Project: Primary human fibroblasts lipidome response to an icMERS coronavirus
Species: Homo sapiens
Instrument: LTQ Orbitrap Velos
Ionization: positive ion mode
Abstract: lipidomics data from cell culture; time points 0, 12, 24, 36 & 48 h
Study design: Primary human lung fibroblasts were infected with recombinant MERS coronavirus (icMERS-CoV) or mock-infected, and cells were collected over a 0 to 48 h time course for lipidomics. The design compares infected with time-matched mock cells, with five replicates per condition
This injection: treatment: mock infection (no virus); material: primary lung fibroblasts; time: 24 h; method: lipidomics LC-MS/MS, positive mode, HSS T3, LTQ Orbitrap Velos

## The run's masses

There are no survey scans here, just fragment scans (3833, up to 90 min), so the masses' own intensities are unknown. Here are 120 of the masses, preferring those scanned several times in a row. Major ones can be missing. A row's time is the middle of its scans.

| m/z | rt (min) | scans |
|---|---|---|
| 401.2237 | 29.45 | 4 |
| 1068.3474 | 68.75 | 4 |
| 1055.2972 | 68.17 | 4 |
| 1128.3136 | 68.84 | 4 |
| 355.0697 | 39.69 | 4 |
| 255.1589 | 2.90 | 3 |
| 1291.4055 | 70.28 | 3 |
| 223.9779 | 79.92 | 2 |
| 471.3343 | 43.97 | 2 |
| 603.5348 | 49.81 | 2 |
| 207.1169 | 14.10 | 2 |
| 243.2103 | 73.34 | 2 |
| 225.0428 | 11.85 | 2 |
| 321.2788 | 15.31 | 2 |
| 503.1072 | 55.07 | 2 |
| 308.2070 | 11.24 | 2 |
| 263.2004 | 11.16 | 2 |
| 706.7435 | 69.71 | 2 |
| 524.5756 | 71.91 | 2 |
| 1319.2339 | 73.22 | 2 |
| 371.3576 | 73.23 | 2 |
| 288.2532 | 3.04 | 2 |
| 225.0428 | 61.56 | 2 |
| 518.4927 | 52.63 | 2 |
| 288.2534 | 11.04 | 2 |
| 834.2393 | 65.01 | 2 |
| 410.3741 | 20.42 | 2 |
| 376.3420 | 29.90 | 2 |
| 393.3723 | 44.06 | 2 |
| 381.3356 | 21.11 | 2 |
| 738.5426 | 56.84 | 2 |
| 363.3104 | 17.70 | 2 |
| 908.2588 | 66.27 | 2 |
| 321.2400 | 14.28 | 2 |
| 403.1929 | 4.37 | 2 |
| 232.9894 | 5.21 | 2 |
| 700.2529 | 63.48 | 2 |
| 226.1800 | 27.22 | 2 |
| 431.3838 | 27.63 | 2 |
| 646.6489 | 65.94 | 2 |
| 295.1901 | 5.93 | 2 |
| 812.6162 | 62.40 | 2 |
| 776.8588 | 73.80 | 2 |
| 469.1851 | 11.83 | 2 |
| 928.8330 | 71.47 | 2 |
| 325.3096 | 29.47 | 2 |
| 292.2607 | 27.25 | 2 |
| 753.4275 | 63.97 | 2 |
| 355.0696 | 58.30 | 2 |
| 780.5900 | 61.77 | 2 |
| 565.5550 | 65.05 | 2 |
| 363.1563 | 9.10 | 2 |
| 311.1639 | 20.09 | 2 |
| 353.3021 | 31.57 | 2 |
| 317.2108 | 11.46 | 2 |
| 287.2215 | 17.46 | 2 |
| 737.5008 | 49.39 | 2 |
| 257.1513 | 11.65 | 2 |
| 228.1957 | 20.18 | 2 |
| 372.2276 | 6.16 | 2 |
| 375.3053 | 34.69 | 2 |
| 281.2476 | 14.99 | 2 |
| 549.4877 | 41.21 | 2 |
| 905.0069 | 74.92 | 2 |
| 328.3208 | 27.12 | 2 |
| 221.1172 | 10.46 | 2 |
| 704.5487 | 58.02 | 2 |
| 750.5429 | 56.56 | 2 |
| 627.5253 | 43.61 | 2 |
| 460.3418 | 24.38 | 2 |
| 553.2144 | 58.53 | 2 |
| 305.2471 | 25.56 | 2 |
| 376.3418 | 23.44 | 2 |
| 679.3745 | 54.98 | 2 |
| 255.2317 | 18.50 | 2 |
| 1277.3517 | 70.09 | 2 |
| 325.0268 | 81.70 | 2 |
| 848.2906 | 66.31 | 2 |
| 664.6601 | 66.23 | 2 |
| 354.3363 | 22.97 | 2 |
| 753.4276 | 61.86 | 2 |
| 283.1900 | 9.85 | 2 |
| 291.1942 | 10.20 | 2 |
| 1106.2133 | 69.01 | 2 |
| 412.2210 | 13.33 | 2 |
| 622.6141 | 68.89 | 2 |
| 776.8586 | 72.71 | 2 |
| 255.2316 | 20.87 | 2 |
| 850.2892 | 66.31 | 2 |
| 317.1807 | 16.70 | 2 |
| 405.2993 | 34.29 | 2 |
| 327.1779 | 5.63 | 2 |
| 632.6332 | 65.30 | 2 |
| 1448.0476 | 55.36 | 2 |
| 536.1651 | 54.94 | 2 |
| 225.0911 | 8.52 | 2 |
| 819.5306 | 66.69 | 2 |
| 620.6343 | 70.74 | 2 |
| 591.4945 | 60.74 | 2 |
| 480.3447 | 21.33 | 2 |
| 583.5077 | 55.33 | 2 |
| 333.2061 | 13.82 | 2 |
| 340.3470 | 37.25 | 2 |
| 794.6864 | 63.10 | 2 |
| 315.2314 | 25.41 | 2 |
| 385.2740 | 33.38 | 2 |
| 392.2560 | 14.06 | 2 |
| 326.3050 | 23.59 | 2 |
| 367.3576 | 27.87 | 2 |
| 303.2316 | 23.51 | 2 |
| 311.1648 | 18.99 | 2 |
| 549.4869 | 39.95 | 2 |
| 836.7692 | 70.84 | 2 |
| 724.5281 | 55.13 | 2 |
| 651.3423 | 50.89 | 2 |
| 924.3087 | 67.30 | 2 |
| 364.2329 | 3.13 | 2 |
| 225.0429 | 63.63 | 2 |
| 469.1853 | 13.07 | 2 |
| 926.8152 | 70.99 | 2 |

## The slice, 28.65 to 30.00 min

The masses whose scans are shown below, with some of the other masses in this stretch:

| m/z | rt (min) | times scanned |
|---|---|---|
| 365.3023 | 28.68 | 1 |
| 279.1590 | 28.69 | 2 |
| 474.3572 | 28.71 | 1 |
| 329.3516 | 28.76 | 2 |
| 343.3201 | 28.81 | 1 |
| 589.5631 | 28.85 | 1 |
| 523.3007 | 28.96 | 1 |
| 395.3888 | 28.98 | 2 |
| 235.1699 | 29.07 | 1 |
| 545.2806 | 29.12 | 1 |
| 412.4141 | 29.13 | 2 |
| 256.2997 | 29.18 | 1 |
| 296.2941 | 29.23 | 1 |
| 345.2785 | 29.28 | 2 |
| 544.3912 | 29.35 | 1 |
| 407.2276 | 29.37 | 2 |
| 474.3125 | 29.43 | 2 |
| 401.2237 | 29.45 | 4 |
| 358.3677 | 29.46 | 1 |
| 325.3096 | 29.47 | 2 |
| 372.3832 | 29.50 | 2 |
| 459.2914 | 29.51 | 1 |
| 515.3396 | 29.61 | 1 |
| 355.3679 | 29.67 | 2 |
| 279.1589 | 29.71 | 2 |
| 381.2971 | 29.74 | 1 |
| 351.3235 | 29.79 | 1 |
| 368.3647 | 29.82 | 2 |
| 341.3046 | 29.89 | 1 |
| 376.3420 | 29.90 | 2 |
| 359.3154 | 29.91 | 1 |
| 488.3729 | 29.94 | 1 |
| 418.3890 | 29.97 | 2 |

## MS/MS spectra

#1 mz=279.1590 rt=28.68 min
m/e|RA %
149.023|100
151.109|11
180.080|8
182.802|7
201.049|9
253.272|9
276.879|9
Tentatively Dibutyl phthalate, CCCCOC(=O)c1ccccc1C(=O)OCCCC or a related isomer (C16H22O4, [M+H]+).
Peaks:
- 149.023 C8H5O3+

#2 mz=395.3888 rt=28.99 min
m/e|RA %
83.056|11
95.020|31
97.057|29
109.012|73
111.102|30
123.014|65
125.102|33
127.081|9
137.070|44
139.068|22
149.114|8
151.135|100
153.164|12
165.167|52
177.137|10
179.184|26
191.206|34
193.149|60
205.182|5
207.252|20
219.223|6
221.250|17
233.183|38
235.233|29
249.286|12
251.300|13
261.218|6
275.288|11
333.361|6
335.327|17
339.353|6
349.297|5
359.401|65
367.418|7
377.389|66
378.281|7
Composition C26H51O2+; not identified further. A better scan would help confirm this. Some main peaks are unassigned, so the spectrum may be mixed.

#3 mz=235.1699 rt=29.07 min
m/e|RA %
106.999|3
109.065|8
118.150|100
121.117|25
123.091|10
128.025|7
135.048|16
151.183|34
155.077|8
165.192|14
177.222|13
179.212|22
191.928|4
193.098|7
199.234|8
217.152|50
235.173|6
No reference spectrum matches. Formula: undetermined. Low-mass fragments fit 109.065 C7H9O+.

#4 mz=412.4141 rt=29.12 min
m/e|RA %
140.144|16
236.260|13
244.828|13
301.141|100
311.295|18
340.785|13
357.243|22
Tentative composition C26H54NO2+. A better scan would help confirm this.

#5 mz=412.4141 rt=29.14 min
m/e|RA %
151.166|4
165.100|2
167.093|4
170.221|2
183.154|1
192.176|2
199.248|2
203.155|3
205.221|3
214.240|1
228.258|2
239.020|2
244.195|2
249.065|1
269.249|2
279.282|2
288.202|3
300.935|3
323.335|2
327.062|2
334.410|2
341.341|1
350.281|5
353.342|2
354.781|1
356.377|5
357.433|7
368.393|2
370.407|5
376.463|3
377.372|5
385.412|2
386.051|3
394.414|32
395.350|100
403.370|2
Tentative composition C26H54NO2+. A better scan would help confirm this. Some main peaks are unassigned, so the spectrum may be mixed.

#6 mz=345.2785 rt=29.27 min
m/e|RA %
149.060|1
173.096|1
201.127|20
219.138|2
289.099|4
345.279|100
Composition C23H37O2+; not identified further.
Peaks:
- 149.060 C9H9O2+
- 173.096 C12H13O+
- 201.127 C14H17O+
- 219.138 C14H19O2+
- 345.279 C23H37O2+ (precursor)

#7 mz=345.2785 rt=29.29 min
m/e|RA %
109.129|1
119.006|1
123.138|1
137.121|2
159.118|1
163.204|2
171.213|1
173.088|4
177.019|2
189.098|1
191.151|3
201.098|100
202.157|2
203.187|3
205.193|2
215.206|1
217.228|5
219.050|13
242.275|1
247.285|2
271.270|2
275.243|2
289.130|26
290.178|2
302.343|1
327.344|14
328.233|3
Composition C23H37O2+; not identified further. A better scan would help confirm this. Some main peaks are unassigned, so the spectrum may be mixed.

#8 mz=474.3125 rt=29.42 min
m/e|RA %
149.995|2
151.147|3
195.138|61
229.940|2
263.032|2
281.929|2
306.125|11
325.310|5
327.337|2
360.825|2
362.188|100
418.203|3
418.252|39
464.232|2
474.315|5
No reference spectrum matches. Ranked ion formulas (unconfirmed): C28H45NO3P+, score 0.24.

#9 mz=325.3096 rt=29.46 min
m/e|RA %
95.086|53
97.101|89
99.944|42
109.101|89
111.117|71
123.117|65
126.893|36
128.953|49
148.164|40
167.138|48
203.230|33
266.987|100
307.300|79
Tentative composition C21H41O2+.
Peaks:
- 95.086 C7H11+
- 97.101 C7H13+
- 109.101 C8H13+
- 111.117 C8H15+
- 123.117 C9H15+
- 307.300 C21H39O+ (loss of H2O)

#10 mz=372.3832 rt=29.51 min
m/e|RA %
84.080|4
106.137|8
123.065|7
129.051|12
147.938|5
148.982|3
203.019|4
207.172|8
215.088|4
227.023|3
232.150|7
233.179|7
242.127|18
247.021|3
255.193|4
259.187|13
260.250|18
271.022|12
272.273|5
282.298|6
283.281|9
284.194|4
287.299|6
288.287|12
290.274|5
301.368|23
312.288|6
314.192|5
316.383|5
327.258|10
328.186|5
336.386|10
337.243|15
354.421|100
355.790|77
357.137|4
Tentative composition C23H50NO2+. Some main peaks are unassigned, so the spectrum may be mixed.

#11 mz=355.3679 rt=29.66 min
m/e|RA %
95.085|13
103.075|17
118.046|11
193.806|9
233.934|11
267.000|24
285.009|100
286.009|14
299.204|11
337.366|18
Likely siloxane background ion.

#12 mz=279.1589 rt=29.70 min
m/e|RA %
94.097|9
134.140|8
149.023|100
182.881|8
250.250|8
C16H23O4+; most likely C16H22O4 as [M+H]+. No structure assigned. Likely class: Benzene and substituted derivatives.
Peaks:
- 149.023 C8H5O3+

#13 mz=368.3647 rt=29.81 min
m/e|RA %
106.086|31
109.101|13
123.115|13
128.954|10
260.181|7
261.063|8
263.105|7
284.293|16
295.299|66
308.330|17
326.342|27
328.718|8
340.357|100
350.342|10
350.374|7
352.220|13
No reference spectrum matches. Formula: undetermined. Low-mass fragments fit 109.101 C8H13+, 106.086 C4H12NO2+.

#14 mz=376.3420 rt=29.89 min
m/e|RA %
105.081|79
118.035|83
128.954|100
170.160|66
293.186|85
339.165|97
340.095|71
Tentative composition C21H46NO4+. A better scan would help confirm this.

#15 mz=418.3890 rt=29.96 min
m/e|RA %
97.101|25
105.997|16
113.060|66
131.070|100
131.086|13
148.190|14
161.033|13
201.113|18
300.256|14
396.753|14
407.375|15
Tentative composition C24H52NO4+.
Peaks:
- 97.101 C7H13+
- 113.060 C6H9O2+
- 131.070 C6H11O3+
- 131.086 C10H11+

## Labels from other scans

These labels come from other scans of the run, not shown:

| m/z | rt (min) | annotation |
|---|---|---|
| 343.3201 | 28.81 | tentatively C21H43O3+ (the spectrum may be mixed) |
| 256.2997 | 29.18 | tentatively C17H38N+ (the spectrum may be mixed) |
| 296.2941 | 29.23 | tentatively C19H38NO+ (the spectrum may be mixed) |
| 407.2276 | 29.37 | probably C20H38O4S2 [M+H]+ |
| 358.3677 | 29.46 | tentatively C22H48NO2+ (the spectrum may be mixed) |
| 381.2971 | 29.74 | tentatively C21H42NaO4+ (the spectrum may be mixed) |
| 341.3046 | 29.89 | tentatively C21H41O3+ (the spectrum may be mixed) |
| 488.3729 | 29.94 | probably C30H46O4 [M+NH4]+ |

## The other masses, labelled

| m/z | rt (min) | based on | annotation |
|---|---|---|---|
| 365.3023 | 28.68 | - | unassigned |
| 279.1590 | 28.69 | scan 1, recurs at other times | tentatively Dibutyl phthalate or an isomer, C16H22O4 [M+H]+, usually a lab contaminant (perhaps background, or a peak's tail) |
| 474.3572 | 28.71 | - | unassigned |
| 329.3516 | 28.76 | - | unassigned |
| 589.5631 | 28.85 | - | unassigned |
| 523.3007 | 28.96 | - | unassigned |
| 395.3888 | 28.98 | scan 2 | probably C26H51O2+ (the spectrum may be mixed) |
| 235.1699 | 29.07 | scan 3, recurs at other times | unassigned (perhaps background, or a peak's tail) |
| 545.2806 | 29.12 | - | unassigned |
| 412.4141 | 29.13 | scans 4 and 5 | tentatively C26H54NO2+ |
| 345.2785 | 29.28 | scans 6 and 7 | C23H37O2+ |
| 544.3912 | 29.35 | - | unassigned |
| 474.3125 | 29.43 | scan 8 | unassigned |
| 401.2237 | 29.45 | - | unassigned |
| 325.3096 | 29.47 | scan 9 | tentatively C21H41O2+ |
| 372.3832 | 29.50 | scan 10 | tentatively C23H50NO2+ (the spectrum may be mixed) |
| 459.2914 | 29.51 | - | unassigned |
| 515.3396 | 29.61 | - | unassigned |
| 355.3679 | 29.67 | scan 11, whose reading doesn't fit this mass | unassigned |
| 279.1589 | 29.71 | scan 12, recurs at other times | probably C16H22O4 [M+H]+ (perhaps background, or a peak's tail) |
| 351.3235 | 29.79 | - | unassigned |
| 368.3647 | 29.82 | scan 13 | unassigned |
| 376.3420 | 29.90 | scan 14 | tentatively C21H46NO4+ |
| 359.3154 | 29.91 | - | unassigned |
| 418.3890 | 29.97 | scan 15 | tentatively C24H52NO4+ |